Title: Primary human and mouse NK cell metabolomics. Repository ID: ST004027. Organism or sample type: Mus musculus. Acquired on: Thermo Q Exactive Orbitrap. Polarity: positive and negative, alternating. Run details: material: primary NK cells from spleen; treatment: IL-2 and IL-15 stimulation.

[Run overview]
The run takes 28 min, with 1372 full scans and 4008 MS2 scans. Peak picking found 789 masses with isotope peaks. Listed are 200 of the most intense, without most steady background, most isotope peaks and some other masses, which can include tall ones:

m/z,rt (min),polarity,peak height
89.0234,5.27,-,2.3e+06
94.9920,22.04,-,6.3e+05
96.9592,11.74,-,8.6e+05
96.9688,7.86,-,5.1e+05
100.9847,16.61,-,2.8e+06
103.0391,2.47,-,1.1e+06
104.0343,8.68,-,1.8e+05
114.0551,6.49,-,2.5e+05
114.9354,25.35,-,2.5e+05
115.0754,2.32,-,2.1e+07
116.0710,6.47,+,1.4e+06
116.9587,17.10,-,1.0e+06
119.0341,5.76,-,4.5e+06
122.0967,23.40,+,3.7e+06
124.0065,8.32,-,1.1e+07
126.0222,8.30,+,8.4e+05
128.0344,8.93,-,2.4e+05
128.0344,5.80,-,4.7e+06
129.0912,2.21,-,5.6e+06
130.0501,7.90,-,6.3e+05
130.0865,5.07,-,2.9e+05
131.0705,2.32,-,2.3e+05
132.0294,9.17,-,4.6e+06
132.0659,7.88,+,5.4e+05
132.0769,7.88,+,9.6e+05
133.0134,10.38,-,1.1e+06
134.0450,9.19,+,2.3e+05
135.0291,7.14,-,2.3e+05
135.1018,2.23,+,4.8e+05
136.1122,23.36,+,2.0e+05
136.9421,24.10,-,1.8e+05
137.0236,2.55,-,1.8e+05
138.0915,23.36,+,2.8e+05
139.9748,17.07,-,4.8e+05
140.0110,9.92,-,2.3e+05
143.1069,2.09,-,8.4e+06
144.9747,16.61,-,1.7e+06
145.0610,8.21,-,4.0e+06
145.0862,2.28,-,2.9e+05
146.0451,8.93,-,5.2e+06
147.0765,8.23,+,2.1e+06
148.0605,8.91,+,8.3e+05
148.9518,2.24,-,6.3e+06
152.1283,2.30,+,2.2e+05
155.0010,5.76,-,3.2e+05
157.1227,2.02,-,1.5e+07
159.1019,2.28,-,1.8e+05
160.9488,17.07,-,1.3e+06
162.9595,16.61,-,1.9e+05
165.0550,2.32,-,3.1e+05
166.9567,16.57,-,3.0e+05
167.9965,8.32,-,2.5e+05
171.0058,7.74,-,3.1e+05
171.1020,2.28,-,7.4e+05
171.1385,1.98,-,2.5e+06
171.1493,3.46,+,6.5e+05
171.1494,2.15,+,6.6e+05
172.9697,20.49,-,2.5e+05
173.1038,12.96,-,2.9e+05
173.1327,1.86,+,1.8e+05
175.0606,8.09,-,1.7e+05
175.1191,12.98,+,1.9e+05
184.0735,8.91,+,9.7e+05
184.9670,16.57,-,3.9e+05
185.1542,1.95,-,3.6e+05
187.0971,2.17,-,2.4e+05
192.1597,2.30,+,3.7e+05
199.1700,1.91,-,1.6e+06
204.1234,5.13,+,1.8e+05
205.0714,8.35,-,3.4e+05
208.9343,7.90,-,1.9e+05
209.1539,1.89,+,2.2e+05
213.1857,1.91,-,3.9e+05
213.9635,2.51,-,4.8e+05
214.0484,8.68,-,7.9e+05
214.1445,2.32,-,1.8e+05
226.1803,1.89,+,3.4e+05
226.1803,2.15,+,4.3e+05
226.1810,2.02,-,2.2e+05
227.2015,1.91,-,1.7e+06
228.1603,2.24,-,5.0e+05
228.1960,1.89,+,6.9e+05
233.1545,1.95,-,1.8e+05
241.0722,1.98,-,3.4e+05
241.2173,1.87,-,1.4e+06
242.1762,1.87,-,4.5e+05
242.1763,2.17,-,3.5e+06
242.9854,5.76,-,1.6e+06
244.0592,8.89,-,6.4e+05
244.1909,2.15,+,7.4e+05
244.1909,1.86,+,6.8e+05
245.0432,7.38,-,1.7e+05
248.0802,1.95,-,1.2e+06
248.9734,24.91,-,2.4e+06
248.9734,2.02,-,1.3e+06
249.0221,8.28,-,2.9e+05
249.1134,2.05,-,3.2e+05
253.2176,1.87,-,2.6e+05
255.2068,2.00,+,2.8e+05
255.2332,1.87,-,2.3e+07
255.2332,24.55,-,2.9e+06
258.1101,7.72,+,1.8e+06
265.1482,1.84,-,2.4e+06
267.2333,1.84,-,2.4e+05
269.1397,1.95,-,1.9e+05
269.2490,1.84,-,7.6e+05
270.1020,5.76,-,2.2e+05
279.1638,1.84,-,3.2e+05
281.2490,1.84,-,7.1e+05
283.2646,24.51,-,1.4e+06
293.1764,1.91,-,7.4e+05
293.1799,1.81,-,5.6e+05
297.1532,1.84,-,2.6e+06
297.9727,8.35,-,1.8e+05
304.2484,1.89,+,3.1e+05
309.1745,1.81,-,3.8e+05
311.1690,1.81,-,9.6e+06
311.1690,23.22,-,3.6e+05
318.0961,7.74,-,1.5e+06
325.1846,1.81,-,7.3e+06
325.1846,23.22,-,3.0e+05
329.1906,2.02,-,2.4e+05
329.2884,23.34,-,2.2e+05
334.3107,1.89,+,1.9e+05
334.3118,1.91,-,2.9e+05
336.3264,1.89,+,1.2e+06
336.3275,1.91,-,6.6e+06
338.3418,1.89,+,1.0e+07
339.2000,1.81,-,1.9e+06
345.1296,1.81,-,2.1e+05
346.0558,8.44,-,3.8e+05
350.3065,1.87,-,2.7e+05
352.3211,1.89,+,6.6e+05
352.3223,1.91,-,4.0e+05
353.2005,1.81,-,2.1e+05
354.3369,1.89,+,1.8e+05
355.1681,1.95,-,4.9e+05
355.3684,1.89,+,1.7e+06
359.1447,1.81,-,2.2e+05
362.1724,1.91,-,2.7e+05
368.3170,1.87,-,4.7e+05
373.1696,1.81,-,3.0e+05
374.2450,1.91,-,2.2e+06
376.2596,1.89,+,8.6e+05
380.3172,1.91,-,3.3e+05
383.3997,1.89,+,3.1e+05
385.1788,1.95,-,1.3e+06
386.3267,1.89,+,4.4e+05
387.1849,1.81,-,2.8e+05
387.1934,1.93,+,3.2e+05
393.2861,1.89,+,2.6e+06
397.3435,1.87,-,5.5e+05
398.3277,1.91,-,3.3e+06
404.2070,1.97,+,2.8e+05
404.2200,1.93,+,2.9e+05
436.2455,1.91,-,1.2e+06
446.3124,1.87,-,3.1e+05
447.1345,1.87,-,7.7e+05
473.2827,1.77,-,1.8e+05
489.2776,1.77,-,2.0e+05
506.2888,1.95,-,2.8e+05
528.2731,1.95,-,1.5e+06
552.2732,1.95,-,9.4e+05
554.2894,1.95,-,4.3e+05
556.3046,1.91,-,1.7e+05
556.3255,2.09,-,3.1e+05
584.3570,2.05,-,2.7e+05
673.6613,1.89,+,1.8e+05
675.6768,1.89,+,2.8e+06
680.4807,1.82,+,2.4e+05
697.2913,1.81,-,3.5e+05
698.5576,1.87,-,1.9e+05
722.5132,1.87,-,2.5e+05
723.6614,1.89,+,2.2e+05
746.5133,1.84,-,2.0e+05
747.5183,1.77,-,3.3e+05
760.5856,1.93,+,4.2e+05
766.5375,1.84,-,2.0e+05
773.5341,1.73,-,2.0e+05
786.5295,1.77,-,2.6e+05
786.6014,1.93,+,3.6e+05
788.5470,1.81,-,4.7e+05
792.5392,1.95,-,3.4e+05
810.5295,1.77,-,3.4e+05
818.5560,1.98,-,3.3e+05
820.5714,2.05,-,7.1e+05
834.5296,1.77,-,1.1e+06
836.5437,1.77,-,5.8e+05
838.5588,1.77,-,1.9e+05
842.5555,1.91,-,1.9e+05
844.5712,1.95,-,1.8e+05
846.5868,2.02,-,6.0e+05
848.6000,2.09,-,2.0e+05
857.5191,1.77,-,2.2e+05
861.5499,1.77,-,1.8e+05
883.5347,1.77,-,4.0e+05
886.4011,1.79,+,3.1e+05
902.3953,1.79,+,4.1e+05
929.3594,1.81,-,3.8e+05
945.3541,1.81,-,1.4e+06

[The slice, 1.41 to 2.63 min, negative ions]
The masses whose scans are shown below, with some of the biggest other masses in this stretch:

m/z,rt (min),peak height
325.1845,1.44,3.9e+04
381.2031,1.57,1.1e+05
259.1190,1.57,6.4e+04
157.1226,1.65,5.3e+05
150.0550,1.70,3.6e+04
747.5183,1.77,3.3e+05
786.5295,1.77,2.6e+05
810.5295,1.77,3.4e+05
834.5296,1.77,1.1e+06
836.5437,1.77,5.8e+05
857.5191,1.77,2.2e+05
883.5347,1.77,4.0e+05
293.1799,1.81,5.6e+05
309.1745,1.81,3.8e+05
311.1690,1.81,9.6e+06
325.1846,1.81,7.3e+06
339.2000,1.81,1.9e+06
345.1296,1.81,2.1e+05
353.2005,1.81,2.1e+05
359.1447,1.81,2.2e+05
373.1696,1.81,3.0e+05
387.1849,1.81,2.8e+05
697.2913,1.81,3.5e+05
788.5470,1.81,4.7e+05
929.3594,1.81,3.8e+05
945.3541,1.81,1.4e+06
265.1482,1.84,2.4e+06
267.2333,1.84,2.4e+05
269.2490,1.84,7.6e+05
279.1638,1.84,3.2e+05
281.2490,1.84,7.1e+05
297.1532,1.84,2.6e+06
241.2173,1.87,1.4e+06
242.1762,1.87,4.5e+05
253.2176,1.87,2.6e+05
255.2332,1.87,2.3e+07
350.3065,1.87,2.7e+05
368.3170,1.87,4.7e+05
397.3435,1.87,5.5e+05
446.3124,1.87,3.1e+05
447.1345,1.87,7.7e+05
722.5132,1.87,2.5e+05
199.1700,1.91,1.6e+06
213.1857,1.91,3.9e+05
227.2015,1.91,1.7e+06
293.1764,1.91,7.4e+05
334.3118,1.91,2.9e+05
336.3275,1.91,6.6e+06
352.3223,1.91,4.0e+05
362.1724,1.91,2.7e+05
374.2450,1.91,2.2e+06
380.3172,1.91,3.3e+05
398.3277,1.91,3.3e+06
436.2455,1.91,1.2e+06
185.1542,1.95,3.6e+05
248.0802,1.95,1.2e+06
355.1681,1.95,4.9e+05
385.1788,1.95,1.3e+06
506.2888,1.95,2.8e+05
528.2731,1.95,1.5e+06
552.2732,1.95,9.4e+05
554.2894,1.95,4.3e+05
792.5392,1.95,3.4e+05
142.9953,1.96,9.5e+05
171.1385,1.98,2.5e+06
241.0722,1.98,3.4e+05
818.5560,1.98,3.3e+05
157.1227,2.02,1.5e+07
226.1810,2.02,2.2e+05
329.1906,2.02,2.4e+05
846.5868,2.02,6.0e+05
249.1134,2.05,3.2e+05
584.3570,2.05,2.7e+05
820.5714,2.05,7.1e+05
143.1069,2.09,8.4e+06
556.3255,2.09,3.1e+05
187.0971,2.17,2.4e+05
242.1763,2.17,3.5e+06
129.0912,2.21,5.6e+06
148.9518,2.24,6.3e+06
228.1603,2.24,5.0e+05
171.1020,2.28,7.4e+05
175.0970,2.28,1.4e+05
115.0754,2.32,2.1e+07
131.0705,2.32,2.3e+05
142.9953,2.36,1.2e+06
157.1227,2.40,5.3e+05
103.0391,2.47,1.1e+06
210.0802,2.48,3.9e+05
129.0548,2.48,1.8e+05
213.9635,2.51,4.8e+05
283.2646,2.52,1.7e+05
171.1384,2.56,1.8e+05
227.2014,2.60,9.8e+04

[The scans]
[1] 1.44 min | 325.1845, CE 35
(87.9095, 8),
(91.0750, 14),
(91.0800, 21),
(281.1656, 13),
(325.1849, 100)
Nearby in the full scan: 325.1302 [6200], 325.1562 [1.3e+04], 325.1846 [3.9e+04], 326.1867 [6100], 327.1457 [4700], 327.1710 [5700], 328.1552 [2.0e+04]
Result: Ion formula C18H29O3S-; adduct and structure open. A better scan would help confirm this.

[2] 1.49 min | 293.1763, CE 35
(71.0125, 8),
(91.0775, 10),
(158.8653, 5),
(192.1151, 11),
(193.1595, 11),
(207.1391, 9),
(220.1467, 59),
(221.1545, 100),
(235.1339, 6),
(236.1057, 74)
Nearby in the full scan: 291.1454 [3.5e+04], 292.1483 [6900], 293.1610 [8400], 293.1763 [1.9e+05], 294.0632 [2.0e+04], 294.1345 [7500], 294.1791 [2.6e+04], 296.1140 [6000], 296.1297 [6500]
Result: Tentatively CC(C)(C)C1=CC(O)(CCC(=O)O)C=C(C(C)(C)C)C1=O or a related isomer (C17H26O4, [M-H]-). Estimated probability 0.51.
Possible structures for C17H26O4 [M-H]- (probability): 0.33 CC(C)(C)C1=CC(O)(CCC(=O)O)C=C(C(C)(C)C)C1=O; 0.10 2-(3,5-ditert-butyl-4-hydroxyphenoxy)propanoic acid, CC(Oc1cc(C(C)(C)C)c(O)c(C(C)(C)C)c1)C(=O)O; 0.57 other
Peak assignments: 71.0125: C3H3O2-; 91.0775: C4H11O2-; 193.1595: C13H21O-; 207.1391: C13H19O2-; 221.1545: C14H21O2-; 235.1339: C14H19O3-

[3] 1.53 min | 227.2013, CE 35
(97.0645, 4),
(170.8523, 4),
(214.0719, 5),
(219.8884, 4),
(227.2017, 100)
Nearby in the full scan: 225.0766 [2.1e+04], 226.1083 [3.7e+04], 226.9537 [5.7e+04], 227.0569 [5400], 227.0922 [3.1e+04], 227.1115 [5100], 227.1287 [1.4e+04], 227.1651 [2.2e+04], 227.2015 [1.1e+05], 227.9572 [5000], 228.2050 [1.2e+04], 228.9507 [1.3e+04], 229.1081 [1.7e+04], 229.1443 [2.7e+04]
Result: Ion formula probably C14H27O2-. The spectrum may be mixed.

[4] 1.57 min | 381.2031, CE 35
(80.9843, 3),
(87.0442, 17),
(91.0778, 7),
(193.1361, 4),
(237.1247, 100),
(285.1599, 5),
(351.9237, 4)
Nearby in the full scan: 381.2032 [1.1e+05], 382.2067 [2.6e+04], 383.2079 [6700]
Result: Ranked ion formulas (unconfirmed): C19H29N2O6-, score 0.39. Small ions: 91.0778 C4H11O2-, 87.0442 C4H7O2-.

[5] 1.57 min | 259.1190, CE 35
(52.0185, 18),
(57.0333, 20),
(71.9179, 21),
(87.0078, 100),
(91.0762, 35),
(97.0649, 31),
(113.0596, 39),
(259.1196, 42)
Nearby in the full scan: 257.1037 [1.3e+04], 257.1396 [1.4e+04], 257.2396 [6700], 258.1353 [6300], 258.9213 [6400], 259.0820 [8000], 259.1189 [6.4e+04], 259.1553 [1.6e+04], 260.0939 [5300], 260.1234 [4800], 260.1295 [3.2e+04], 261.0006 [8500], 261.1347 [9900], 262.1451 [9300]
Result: Ranked ion formulas (unconfirmed): C12H19O6-, score 0.77; C13H15N4O2-, score 0.21. Under C12H19O6-: fragments: 113.0596 C6H9O2-, 97.0649 C6H9O-, 91.0762 C4H11O2-, 87.0078 C3H3O3-, 57.0333 C3H5O-. Precursor loses C6H10O4 to 113.0596, C6H10O5 to 97.0649.

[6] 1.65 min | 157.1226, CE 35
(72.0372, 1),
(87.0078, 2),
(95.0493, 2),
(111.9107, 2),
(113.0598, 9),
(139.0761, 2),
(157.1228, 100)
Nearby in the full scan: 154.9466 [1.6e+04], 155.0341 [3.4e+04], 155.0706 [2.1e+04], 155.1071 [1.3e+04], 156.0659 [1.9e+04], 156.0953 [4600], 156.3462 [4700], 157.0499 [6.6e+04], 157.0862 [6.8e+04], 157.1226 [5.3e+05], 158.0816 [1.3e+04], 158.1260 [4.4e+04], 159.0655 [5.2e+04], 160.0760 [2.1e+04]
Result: Ranked ion formulas (unconfirmed): C9H17O2-, score 0.52. If right, neutral C9H18O2, [M-H]-. Under C9H17O2-: peaks explained: 113.0598 C6H9O2-, 95.0493 C6H7O-.

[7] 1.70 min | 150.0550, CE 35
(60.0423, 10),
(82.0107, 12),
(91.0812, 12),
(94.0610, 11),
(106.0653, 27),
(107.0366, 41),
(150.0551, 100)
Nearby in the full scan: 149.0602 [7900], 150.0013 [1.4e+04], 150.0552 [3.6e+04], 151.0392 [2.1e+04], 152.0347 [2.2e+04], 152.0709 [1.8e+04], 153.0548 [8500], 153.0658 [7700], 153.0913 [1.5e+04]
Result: Ranked ion formulas (unconfirmed): C8H8NO2-, score 0.70. If right, neutral C8H9NO2, [M-H]-. Precursor loses CO2 to 106.0653.

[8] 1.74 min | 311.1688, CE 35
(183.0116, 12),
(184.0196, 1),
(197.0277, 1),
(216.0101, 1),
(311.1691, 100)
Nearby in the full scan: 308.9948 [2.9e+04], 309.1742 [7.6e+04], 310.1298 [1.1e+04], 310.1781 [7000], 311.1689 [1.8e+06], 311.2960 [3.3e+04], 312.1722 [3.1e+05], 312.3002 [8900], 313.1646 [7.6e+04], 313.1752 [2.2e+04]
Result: Likely formula C17H28O3S ([M-H]-, ion C17H27O3S-). Estimated probability 0.98. Likely class: Benzene and substituted derivatives.
Possible structures for C17H28O3S [M-H]- (probability): 0.13 4-undecan-3-ylbenzenesulfonic acid, CCCCCCCCC(CC)c1ccc(S(=O)(=O)O)cc1; 0.11 4-undecan-6-ylbenzenesulfonic acid, CCCCCC(CCCCC)c1ccc(S(=O)(=O)O)cc1; 0.07 C11-LAS, CCCCCCC(CCCC)c1ccc(S(=O)(=O)O)cc1; 0.07 4-undecan-2-ylbenzenesulfonic acid, CCCCCCCCCC(C)c1ccc(S(=O)(=O)O)cc1; 0.62 other
Peak assignments: 183.0116: C8H7O3S-; 197.0277: C9H9O3S-; 311.1691: C17H27O3S- (precursor)

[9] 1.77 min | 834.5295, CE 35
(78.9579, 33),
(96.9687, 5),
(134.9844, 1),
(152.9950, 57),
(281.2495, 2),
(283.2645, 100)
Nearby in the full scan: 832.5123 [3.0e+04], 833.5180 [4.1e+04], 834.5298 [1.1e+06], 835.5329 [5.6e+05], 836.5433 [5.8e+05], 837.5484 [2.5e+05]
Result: Likely formula C46H78NO10P ([M-H]-, ion C46H77NO10P-). Estimated probability 0.98. Likely class: Glycerophospholipids.
Peak assignments: 78.9579: O3P-; 96.9687: H2O4P-; 152.9950: C3H6O5P-; 283.2645: C18H35O2-

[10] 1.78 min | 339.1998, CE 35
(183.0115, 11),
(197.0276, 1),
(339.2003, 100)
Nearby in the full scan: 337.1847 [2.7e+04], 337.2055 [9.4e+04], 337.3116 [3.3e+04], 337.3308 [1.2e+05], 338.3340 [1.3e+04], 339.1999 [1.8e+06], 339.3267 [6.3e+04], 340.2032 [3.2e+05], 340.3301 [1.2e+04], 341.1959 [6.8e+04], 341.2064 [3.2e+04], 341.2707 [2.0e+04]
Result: Likely formula C19H32O3S ([M-H]-, ion C19H31O3S-). Estimated probability 0.95. Likely class: Benzene and substituted derivatives.
Peak assignments: 197.0276: C9H9O3S-; 339.2003: C19H31O3S- (precursor)

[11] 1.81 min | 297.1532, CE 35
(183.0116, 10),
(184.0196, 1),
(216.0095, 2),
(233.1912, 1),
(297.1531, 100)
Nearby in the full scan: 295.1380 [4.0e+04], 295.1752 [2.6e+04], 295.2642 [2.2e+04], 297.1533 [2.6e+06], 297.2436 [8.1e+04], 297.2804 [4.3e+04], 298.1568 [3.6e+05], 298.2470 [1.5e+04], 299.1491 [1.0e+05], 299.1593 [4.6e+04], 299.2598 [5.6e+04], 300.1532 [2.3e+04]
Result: Likely metal adduct ion. Estimated probability 0.59.

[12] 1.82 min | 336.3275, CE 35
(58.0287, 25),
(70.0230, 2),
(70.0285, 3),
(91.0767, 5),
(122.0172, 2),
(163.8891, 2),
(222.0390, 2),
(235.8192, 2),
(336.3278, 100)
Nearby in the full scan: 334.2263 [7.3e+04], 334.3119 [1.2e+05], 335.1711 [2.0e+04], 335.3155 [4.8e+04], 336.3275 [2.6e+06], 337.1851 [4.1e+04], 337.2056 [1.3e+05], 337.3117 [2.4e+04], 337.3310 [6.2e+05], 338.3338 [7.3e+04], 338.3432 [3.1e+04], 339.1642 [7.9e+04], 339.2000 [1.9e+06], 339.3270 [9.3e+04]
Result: Ranked ion formulas (unconfirmed): C22H42NO-, score 0.64. If right, neutral C22H43NO, [M-H]-. Under C22H42NO-: assigned product ions: 70.0285 C3H4NO-, 58.0287 C2H4NO-.

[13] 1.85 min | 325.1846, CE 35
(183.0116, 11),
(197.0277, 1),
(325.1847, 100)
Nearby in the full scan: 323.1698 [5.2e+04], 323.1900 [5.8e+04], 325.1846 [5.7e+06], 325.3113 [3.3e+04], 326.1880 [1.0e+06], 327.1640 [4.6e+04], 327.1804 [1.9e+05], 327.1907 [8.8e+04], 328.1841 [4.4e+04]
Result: Likely formula C18H30O3S ([M-H]-, ion C18H29O3S-). Estimated probability 0.99. Likely class: Benzene and substituted derivatives.
Possible structures for C18H30O3S [M-H]- (probability): 0.17 4-dodecan-3-ylbenzenesulfonic acid, CCCCCCCCCC(CC)c1ccc(S(=O)(=O)O)cc1; 0.12 4-dodecan-6-ylbenzenesulfonic acid, CCCCCCC(CCCCC)c1ccc(S(=O)(=O)O)cc1; 0.06 4-dodecan-2-ylbenzenesulfonic acid, CCCCCCCCCCC(C)c1ccc(S(=O)(=O)O)cc1; 0.05 Dodecylbenzenesulfonic acid, CCCCCCCCCCCCc1ccc(S(=O)(=O)O)cc1; 0.60 other
Peak assignments: 183.0116: C8H7O3S-; 197.0277: C9H9O3S-; 325.1847: C18H29O3S- (precursor)

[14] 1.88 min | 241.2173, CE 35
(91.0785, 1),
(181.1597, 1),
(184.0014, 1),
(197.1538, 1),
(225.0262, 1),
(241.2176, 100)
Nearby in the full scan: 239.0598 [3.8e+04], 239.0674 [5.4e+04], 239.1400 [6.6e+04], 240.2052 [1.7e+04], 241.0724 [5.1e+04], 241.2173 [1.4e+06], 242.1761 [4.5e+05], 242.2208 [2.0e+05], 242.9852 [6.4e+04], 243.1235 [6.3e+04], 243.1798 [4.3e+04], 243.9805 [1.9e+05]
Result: Likely formula C15H30O2 ([M-H]-, ion C15H29O2-). Estimated probability 0.80.
Peak assignments: 91.0785: C4H11O2-; 181.1597: C12H21O-; 197.1538: C12H21O2-; 241.2176: C15H29O2- (precursor)

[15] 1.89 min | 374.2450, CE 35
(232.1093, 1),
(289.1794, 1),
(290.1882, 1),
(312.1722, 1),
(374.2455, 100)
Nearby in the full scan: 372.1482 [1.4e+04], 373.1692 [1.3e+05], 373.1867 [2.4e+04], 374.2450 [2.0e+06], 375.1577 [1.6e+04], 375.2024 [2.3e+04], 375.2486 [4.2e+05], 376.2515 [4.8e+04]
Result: Ion formula probably C21H32N3O3-. Estimated probability 0.54.
Possible structures for C21H33N3O3 [M-H]- (probability): 0.14 CC(C)(C)C(=O)Nc1cc(NC(=O)C(C)(C)C)cc(NC(=O)C(C)(C)C)c1; 0.06 N-tert-butyl-3,5-bis(3-methylbutanoylamino)benzamide, CC(C)CC(=O)Nc1cc(NC(=O)CC(C)C)cc(C(=O)NC(C)(C)C)c1; 0.80 other
Peak assignments: 232.1093: C12H14N3O2-; 289.1794: C18H25O3-; 290.1882: C16H24N3O2-; 312.1722: C18H22N3O2-; 374.2455: C21H32N3O3- (precursor)

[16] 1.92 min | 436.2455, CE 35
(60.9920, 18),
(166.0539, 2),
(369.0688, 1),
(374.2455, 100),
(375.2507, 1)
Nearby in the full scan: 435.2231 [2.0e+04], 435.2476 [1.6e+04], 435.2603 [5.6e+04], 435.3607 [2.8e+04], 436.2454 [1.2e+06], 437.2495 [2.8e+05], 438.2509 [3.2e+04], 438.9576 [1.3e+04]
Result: Ranked ion formulas (unconfirmed): C22H34N3O6-, score 0.25.

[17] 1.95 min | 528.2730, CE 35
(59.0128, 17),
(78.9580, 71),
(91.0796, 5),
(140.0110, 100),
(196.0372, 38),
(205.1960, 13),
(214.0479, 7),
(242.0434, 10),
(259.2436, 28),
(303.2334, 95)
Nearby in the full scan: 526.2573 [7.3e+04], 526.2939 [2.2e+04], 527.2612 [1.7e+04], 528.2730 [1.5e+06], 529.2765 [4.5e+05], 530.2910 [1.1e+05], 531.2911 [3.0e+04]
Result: Likely formula C26H44NO8P ([M-H]-, ion C26H43NO8P-). Estimated probability 0.82. Likely class: Glycerophospholipids.
Possible structures for C26H44NO8P [M-H]- (probability): 0.12 CCCCCC=CCC=CCC=CCC=CCCCC(=O)OC(COC=O)COP(=O)(O)OCCN (in silico); 0.06 CCCCCC=CCC=CCC=CCC=CCCCC(=O)OCC(COP(=O)(O)OCCN)OC=O (in silico); 0.82 other
Peak assignments: 59.0128: C2H3O2-; 78.9580: O3P-; 140.0110: C2H7NO4P-; 196.0372: C5H11NO5P-; 205.1960: C15H25-; 214.0479: C5H13NO6P-; 242.0434: C6H13NO7P-; 259.2436: C19H31-; 303.2334: C20H31O2-

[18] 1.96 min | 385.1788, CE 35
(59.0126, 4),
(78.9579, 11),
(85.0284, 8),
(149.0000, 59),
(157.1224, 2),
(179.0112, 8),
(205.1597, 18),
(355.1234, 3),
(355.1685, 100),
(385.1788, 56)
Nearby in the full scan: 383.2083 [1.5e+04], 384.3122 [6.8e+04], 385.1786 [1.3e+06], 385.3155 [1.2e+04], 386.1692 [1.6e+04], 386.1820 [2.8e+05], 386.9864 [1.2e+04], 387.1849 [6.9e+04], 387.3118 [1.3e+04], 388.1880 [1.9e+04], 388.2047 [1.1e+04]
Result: Likely metal adduct ion. Estimated probability 0.50.

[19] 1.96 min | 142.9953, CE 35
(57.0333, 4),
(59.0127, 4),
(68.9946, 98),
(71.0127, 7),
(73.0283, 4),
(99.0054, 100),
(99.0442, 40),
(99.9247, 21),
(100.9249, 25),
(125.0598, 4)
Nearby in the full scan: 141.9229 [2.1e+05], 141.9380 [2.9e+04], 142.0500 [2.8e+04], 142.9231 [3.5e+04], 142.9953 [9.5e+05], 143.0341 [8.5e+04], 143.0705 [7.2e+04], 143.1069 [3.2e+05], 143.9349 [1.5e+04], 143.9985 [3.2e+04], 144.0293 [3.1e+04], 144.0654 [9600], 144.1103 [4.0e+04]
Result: Precursor loses CO2 to 99.0054, C2H2O3 to 68.9946. Small ions: 71.0127 C3H3O2-.

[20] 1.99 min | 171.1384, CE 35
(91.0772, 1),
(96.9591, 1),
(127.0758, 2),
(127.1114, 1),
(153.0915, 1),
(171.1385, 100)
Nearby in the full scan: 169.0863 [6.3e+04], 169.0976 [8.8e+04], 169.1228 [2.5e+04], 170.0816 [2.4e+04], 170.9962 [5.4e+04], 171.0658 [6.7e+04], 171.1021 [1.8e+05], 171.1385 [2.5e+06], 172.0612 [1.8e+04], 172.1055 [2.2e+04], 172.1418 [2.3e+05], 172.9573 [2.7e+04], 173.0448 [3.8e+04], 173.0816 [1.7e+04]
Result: Likely formula C10H20O2 ([M-H]-, ion C10H19O2-). A better scan would help confirm this. Estimated probability 0.92.
Peak assignments: 91.0772: C4H11O2-; 127.0758: C7H11O2-; 171.1385: C10H19O2- (precursor)

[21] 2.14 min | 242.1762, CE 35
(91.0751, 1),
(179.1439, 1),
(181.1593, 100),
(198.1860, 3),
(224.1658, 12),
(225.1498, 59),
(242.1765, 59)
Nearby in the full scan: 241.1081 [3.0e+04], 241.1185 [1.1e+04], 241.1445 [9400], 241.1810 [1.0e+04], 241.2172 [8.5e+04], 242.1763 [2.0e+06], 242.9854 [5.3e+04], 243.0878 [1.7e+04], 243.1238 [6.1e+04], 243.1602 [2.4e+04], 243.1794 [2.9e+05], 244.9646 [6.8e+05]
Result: Likely formula C13H25NO3 ([M-H]-, ion C13H24NO3-). Estimated probability 1.00. Likely class: Fatty Acyls.
Possible structures for C13H25NO3 [M-H]- (probability): 0.17 13-amino-13-oxotridecanoic acid, NC(=O)CCCCCCCCCCCC(=O)O (in silico); 0.83 other
Peak assignments: 181.1593: C12H21O-; 224.1658: C13H22NO2-; 225.1498: C13H21O3-; 242.1765: C13H24NO3- (precursor)

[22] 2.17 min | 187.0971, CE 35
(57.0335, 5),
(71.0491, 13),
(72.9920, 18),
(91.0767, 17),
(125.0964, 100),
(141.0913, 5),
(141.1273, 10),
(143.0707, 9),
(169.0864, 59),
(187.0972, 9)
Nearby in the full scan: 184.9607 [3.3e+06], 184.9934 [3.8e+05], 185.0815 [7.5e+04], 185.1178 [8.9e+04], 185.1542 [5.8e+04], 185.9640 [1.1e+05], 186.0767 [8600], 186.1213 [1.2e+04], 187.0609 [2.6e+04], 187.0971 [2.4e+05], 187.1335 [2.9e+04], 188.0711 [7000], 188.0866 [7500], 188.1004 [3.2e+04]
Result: Ion formula C9H15O4-; adduct and structure open. Estimated probability 1.00.
Peak assignments: 57.0335: C3H5O-; 71.0491: C4H7O-; 72.9920: C2HO3-; 91.0767: C4H11O2-; 125.0964: C8H13O-; 141.0913: C8H13O2-; 143.0707: C7H11O3-; 169.0864: C9H13O3-; 187.0972: C9H15O4- (precursor)

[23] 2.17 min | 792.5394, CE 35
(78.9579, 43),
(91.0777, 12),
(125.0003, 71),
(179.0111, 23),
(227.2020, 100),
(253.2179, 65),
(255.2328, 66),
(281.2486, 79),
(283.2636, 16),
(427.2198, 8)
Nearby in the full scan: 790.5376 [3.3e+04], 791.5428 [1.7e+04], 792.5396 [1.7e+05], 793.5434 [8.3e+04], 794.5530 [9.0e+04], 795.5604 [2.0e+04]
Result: Ion formula probably C41H79NO11P-. Estimated probability 0.65.
Possible structures for C41H80NO11P [M-H]- (probability): 0.50 CCCCCCCCCCCCCCCC(=O)OCC(COP(=O)(O)OCCNC(=O)OCCOC)OC(=O)CCCCCCCCCCCCCCC; 0.50 other
Peak assignments: 78.9579: O3P-; 91.0777: C4H11O2-; 125.0003: C2H6O4P-; 179.0111: C5H8O5P-; 227.2020: C14H27O2-; 253.2179: C16H29O2-; 255.2328: C16H31O2-; 281.2486: C18H33O2-; 283.2636: C18H35O2-

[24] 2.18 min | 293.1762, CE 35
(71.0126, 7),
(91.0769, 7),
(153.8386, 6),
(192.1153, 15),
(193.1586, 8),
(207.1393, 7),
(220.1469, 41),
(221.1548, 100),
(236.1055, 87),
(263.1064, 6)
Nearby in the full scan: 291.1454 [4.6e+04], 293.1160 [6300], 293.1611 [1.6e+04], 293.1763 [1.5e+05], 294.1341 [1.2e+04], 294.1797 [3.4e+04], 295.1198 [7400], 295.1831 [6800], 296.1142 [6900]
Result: Tentatively CC(C)(C)C1=CC(O)(CCC(=O)O)C=C(C(C)(C)C)C1=O or a related isomer (C17H26O4, [M-H]-). Estimated probability 0.51.
Possible structures for C17H26O4 [M-H]- (probability): 0.34 CC(C)(C)C1=CC(O)(CCC(=O)O)C=C(C(C)(C)C)C1=O; 0.10 2-(3,5-ditert-butyl-4-hydroxyphenoxy)propanoic acid, CC(Oc1cc(C(C)(C)C)c(O)c(C(C)(C)C)c1)C(=O)O; 0.56 other
Peak assignments: 71.0126: C3H3O2-; 91.0769: C4H11O2-; 193.1586: C13H21O-; 207.1393: C13H19O2-; 221.1548: C14H21O2-

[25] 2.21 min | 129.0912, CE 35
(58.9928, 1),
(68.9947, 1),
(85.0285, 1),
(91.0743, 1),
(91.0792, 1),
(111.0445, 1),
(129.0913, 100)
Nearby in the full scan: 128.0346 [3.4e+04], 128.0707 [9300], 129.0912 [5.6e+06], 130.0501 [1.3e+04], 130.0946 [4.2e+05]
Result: Ion formula C7H13O2-; adduct and structure open. A better scan would help confirm this.

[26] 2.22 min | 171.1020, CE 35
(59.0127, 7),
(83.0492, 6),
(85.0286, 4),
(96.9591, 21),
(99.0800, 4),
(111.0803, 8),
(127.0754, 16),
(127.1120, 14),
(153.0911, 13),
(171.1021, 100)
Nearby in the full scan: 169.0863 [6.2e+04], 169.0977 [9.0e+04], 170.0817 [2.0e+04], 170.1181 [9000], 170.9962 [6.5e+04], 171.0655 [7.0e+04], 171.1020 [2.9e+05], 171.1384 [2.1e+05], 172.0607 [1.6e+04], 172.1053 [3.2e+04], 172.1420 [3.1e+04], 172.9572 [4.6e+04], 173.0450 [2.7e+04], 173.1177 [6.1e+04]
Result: Ion formula C9H15O3-; adduct and structure open. A better scan would help confirm this. Estimated probability 0.98. The spectrum may be mixed.
Peak assignments: 59.0127: C2H3O2-; 83.0492: C5H7O-; 85.0286: C4H5O2-; 111.0803: C7H11O-; 127.0754: C7H11O2-; 127.1120: C8H15O-; 153.0911: C9H13O2-; 171.1021: C9H15O3- (precursor)

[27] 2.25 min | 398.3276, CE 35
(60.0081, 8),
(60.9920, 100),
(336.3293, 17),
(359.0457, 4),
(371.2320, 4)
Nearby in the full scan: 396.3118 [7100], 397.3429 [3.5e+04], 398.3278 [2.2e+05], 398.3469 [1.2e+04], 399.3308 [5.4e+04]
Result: Ranked ion formulas (unconfirmed): C23H44NO4-, score 0.84. If right, neutral C23H45NO4, [M-H]-. Under C23H44NO4-: assigned ions: 336.3293 C22H42NO-, 60.9920 CHO3-, 60.0081 CH2NO2-.

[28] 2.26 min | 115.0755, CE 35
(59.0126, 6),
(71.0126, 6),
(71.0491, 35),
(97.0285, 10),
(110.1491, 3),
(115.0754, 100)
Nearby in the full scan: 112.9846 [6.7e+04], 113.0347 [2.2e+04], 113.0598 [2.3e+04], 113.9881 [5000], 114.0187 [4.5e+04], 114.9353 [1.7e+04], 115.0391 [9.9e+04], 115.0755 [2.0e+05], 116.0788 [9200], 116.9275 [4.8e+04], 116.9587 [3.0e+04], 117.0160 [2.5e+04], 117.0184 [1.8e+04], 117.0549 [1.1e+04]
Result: Ranked ion formulas (unconfirmed): C6H11O2-, score 0.62. If right, neutral C6H12O2, [M-H]-. Under C6H11O2-: assigned ions: 71.0491 C4H7O-, 71.0126 C3H3O2-, 59.0126 C2H3O2-. Precursor loses C4H8 to 59.0126.

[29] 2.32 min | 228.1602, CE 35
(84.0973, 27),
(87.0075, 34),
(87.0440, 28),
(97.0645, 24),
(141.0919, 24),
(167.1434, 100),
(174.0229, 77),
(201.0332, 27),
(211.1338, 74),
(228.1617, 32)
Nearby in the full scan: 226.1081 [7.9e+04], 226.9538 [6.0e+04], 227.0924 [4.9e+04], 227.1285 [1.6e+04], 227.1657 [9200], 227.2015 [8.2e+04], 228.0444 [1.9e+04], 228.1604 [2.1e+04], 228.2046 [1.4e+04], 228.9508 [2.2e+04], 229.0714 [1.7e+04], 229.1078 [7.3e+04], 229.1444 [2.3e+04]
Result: Likely formula C12H23NO3 ([M-H]-, ion C12H22NO3-). Estimated probability 0.89. Likely class: Fatty Acyls. A better scan would help confirm this. The spectrum may be mixed.
Possible structures for C12H23NO3 [M-H]- (probability): 0.10 12-amino-12-oxododecanoic acid, NC(=O)CCCCCCCCCCC(=O)O (in silico); 0.90 other
Peak assignments: 87.0075: C3H3O3-; 87.0440: C4H7O2-; 141.0919: C8H13O2-; 167.1434: C11H19O-; 211.1338: C12H19O3-; 228.1617: C12H22NO3- (precursor)

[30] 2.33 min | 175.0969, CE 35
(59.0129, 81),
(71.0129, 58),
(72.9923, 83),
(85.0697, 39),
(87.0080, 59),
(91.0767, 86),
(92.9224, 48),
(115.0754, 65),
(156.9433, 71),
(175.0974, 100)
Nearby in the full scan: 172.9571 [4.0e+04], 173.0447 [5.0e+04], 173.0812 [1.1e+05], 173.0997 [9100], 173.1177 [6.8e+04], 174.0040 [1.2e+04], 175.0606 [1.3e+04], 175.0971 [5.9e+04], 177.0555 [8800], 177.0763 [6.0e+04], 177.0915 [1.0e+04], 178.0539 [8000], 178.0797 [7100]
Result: Ion formula C8H15O4-; adduct and structure open. Estimated probability 0.96. Likely class: Fatty Acyls. Another ion of the same compound would help confirm this.
Peak assignments: 59.0129: C2H3O2-; 71.0129: C3H3O2-; 72.9923: C2HO3-; 87.0080: C3H3O3-; 91.0767: C4H11O2-; 115.0754: C6H11O2-; 175.0974: C8H15O4- (precursor)

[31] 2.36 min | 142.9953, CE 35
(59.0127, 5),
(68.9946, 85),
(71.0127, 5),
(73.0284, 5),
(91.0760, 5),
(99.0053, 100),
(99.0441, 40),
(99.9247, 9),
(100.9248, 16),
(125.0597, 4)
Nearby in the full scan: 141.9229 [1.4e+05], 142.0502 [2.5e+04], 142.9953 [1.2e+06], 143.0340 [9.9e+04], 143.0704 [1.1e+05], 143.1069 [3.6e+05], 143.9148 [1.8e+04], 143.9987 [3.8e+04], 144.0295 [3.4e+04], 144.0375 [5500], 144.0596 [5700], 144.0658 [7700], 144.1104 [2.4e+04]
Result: Precursor loses CO2 to 99.0053, C2H2O3 to 68.9946. Small ions: 71.0127 C3H3O2-, 59.0127 C2H3O2-.

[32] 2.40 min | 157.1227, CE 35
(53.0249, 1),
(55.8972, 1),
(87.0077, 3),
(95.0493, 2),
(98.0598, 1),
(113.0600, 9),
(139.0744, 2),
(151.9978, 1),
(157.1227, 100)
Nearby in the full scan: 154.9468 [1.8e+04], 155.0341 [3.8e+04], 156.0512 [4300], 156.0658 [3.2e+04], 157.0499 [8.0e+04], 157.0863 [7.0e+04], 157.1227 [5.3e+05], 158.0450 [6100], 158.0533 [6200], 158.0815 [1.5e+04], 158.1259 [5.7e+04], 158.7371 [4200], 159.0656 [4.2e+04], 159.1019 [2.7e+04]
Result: Ranked ion formulas (unconfirmed): C9H17O2-, score 0.53. If right, neutral C9H18O2, [M-H]-. Under C9H17O2-: fragment formulas: 113.0600 C6H9O2-, 95.0493 C6H7O-.

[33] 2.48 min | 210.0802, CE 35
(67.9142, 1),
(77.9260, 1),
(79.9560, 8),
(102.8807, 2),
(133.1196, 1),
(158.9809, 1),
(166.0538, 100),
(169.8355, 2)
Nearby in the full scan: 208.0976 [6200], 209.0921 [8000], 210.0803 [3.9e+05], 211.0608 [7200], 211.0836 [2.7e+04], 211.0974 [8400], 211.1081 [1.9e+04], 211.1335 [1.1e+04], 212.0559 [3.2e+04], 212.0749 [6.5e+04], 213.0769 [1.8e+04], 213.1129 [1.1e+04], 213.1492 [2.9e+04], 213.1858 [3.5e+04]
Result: Ranked ion formulas (unconfirmed): C7H16NO4S-, score 0.65. If right, neutral C7H17NO4S, [M-H]-.

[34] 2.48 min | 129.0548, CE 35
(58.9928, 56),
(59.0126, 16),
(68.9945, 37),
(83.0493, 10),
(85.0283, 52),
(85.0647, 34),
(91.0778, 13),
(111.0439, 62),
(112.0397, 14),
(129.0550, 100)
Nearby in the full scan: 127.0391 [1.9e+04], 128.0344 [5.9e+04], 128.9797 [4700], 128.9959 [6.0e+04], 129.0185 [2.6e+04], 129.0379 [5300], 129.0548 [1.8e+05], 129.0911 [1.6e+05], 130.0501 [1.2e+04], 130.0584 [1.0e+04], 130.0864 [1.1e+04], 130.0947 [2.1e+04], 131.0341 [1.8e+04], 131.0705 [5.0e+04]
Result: Ion formula probably C6H9O3-. Estimated probability 0.77. The spectrum may be mixed.
Peak assignments: 59.0126: C2H3O2-; 83.0493: C5H7O-; 85.0283: C4H5O2-; 85.0647: C5H9O-; 111.0439: C6H7O2-; 129.0550: C6H9O3- (precursor)

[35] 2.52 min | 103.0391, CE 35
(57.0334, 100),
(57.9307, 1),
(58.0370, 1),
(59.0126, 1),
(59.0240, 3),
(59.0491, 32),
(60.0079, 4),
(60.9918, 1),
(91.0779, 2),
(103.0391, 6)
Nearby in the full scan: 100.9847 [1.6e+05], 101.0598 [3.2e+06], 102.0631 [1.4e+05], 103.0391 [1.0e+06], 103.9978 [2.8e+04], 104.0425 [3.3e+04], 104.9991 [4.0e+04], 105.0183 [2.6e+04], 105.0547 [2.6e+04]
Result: Ion formula probably C4H7O3-. This spectrum alone may not be enough to confirm it. Estimated probability 0.62.
Peak assignments: 57.0334: C3H5O-; 59.0491: C3H7O-; 103.0391: C4H7O3- (precursor)

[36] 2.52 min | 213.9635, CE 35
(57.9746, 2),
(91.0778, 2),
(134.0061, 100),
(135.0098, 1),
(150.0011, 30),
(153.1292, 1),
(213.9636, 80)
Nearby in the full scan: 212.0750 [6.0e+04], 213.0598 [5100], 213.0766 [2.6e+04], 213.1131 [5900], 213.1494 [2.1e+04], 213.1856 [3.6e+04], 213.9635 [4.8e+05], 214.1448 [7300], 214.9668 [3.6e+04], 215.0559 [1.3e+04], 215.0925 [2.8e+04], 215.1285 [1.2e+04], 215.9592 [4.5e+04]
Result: C7H4NO3S2- fits the precursor's mass; [M-H]- of C7H5NO3S2. Structure not assigned.
Peak assignments: 134.0061: C7H4NS-; 150.0011: C7H4NOS-; 213.9636: C7H4NO3S2- (precursor)

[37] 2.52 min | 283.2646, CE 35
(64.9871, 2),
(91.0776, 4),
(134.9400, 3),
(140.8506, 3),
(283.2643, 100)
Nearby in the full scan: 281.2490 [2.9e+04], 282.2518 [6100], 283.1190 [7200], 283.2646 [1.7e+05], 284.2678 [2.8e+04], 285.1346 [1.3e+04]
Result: Ion formula probably C18H35O2-.

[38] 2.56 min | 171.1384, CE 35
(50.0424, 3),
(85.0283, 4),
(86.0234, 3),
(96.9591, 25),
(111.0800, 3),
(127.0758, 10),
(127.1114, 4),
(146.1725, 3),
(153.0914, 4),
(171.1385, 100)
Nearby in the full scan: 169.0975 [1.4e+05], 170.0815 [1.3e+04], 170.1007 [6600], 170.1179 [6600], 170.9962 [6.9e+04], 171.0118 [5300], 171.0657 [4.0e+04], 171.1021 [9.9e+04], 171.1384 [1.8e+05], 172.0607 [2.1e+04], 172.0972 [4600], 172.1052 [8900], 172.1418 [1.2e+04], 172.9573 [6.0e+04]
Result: Ion formula probably C10H19O2-. The spectrum may be mixed.

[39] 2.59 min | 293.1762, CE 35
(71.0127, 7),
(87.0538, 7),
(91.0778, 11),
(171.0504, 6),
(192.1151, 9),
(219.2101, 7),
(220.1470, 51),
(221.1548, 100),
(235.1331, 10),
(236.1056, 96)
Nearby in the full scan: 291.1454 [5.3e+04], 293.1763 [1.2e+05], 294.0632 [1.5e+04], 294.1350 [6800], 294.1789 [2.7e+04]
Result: Tentatively CC(C)(C)C1=CC(O)(CCC(=O)O)C=C(C(C)(C)C)C1=O or a related isomer (C17H26O4, [M-H]-). Estimated probability 0.51.
Possible structures for C17H26O4 [M-H]- (probability): 0.34 CC(C)(C)C1=CC(O)(CCC(=O)O)C=C(C(C)(C)C)C1=O; 0.10 2-(3,5-ditert-butyl-4-hydroxyphenoxy)propanoic acid, CC(Oc1cc(C(C)(C)C)c(O)c(C(C)(C)C)c1)C(=O)O; 0.56 other
Peak assignments: 71.0127: C3H3O2-; 91.0778: C4H11O2-; 221.1548: C14H21O2-; 235.1331: C14H19O3-

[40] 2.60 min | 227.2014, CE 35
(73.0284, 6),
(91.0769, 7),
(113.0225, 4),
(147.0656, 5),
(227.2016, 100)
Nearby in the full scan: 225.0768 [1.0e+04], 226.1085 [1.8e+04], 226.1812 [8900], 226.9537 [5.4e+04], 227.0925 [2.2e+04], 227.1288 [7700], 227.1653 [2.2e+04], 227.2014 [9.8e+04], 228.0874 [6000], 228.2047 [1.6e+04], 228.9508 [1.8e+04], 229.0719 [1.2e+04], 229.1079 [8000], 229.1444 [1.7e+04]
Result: Ion formula probably C14H27O2-. Estimated probability 0.62. The spectrum may be mixed.
Peak assignments: 73.0284: C3H5O2-; 91.0769: C4H11O2-; 227.2016: C14H27O2- (precursor)

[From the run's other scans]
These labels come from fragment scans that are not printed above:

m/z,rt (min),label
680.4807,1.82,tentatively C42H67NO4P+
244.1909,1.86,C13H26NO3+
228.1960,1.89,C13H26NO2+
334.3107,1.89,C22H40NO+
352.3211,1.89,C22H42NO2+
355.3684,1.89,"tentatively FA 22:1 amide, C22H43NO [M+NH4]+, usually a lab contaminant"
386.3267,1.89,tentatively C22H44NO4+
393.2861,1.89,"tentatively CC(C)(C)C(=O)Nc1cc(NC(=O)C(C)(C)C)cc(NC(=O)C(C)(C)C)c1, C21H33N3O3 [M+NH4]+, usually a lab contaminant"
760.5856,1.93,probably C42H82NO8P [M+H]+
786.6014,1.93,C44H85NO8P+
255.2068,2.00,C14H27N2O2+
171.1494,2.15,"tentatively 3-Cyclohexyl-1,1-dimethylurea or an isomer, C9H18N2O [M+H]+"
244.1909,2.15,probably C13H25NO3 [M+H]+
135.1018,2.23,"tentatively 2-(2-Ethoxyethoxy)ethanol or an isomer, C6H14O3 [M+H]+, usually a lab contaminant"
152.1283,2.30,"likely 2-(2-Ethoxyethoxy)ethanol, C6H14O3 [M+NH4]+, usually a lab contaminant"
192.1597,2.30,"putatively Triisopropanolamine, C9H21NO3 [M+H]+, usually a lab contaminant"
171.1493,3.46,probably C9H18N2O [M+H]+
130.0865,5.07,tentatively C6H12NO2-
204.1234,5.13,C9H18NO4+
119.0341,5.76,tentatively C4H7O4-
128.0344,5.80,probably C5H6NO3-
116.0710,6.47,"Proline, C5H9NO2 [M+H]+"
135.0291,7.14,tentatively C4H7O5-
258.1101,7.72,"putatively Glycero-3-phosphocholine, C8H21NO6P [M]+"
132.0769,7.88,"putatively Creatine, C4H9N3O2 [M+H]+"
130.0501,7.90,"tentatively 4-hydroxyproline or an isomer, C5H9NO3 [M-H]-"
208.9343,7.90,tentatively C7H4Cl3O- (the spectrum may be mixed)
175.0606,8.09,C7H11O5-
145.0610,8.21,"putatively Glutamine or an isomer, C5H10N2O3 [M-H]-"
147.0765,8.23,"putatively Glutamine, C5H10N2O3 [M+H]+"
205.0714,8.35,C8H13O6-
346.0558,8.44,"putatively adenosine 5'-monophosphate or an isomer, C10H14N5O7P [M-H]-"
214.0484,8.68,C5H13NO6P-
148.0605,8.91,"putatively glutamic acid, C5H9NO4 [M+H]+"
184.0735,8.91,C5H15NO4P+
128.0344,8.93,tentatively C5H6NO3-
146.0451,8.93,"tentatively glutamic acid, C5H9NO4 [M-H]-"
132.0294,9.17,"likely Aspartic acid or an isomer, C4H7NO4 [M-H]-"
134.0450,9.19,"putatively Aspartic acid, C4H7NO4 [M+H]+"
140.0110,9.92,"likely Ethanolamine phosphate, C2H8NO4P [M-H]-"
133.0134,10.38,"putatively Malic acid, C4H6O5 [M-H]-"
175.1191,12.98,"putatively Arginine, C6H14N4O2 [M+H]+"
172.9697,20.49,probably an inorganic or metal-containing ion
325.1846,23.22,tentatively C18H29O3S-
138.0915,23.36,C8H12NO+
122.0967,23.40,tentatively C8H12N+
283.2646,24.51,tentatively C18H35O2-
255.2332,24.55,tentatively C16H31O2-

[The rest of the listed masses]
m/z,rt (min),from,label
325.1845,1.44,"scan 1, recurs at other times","probably C18H29O3S- (perhaps background, or a peak's tail)"
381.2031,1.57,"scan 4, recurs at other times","unknown (perhaps background, or a peak's tail)"
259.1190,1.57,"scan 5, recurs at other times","unknown (perhaps background, or a peak's tail)"
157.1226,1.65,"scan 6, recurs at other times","unknown (perhaps background, or a peak's tail)"
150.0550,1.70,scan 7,unknown
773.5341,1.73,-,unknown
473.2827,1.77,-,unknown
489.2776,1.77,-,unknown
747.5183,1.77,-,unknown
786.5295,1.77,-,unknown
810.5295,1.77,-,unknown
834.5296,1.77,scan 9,probably C46H78NO10P [M-H]-
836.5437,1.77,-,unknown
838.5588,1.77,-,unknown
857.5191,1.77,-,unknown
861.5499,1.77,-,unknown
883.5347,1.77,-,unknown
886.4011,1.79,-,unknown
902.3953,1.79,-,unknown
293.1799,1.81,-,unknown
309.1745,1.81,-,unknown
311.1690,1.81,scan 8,probably C17H28O3S [M-H]-
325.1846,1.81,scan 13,probably C18H30O3S [M-H]-
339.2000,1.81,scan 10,probably C19H32O3S [M-H]-
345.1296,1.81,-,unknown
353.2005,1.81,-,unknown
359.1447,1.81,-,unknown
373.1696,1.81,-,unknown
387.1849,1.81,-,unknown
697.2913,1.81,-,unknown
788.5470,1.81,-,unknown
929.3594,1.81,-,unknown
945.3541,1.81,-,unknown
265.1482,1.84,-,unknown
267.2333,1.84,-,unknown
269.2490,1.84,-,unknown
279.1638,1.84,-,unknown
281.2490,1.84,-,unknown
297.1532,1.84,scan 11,probably a metal adduct ion
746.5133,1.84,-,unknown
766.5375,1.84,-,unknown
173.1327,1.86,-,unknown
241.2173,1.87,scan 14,probably C15H30O2 [M-H]-
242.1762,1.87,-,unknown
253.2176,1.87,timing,probably an in-source fragment of the molecule that gives 792.5392 (tentatively C41H79NO11P-)
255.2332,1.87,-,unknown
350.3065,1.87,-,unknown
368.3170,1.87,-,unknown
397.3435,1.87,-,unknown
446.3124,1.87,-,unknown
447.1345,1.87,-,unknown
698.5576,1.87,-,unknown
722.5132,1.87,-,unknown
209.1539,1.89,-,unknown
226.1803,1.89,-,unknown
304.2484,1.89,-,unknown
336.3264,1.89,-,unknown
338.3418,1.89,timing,"probably [M+H]+ of the molecule that gives 355.3684 (tentatively FA 22:1 amide), usually a lab contaminant"
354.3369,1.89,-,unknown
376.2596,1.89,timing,"probably [M+H]+ of the molecule that gives 393.2861 (C21H33N3O3), usually a lab contaminant"
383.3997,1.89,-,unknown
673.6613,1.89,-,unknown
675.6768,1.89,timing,"probably [2M+H]+ of the molecule that gives 355.3684 (tentatively FA 22:1 amide), usually a lab contaminant"
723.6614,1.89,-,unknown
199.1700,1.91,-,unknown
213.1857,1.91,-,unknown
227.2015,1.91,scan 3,tentatively C14H27O2- (the spectrum may be mixed)
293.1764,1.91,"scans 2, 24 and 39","tentatively CC(C)(C)C1=CC(O)(CCC(=O)O)C=C(C(C)(C)C)C1=O or an isomer, C17H26O4 [M-H]-, usually a lab contaminant"
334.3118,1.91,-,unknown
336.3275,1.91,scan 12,unknown
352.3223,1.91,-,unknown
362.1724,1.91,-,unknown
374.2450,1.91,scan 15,tentatively C21H32N3O3-
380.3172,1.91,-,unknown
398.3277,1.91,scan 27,unknown
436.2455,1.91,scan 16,unknown
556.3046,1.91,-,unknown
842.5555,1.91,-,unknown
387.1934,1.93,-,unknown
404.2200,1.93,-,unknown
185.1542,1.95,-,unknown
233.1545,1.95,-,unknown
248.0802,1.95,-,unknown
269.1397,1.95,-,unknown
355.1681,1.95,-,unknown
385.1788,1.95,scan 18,probably a metal adduct ion
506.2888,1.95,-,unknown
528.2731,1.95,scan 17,probably C26H44NO8P [M-H]-
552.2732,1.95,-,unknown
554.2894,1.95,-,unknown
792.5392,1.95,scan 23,tentatively C41H79NO11P-
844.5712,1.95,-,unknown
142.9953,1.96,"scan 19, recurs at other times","unknown (perhaps background, or a peak's tail)"
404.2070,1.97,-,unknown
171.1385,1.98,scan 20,probably C10H20O2 [M-H]-
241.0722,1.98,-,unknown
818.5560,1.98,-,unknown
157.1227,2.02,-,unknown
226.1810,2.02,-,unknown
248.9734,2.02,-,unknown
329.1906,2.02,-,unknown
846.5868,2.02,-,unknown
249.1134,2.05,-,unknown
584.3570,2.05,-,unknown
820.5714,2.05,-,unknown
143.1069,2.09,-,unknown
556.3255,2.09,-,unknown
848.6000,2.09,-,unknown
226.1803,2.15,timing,probably [M+H-H2O]+ of the molecule that gives 244.1909 (C13H25NO3)
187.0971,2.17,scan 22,C9H15O4-
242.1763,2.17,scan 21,probably C13H25NO3 [M-H]-
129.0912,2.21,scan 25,probably C7H13O2-
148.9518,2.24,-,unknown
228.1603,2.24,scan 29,probably C12H23NO3 [M-H]- (the spectrum may be mixed)
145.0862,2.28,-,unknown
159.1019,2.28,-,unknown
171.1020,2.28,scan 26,probably C9H15O3- (the spectrum may be mixed)
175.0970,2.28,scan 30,probably C8H15O4-
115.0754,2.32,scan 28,unknown
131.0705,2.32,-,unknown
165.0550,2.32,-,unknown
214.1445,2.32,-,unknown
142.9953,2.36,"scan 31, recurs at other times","unknown (perhaps background, or a peak's tail)"
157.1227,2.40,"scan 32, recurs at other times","unknown (perhaps background, or a peak's tail)"
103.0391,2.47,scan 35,tentatively C4H7O3-
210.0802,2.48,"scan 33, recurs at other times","unknown (perhaps background, or a peak's tail)"
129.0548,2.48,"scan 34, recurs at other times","tentatively C6H9O3- (the spectrum may be mixed) (perhaps background, or a peak's tail)"
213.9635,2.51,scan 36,probably C7H5NO3S2 [M-H]-
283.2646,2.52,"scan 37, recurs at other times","tentatively C18H35O2- (perhaps background, or a peak's tail)"
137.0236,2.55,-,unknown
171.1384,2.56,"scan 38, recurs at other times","tentatively C10H19O2- (the spectrum may be mixed) (perhaps background, or a peak's tail)"
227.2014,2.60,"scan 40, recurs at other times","tentatively C14H27O2- (the spectrum may be mixed) (perhaps background, or a peak's tail)"
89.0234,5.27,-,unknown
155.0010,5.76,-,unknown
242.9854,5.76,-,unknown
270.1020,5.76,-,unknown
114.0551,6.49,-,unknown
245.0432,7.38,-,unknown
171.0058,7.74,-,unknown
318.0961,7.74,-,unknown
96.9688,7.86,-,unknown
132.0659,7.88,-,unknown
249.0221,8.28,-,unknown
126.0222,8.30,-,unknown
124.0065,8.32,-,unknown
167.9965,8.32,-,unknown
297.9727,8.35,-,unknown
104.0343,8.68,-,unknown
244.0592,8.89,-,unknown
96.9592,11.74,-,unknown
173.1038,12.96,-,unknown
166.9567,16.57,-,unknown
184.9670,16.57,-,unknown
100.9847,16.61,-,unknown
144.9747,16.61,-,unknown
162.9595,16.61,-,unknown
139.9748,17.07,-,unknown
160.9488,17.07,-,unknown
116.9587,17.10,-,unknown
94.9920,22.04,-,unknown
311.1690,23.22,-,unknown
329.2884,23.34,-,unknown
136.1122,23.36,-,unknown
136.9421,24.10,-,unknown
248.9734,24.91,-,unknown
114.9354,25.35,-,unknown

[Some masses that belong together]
- At 1.89 min, 2 masses probably come from one molecule, tentatively CC(C)(C)C(=O)Nc1cc(NC(=O)C(C)(C)C)cc(NC(=O)C(C)(C)C)c1 (C21H33N3O3), usually a lab contaminant: 393.2861 [M+NH4]+ and 376.2596 [M+H]+.
- At 1.89 min, 3 masses probably come from one molecule, tentatively FA 22:1 amide (C22H43NO), usually a lab contaminant: 355.3684 [M+NH4]+, 338.3418 [M+H]+ and 675.6768 [2M+H]+.
- At 2.15 min, 2 masses probably come from one molecule, C13H25NO3: 244.1909 [M+H]+ and 226.1803 [M+H-H2O]+.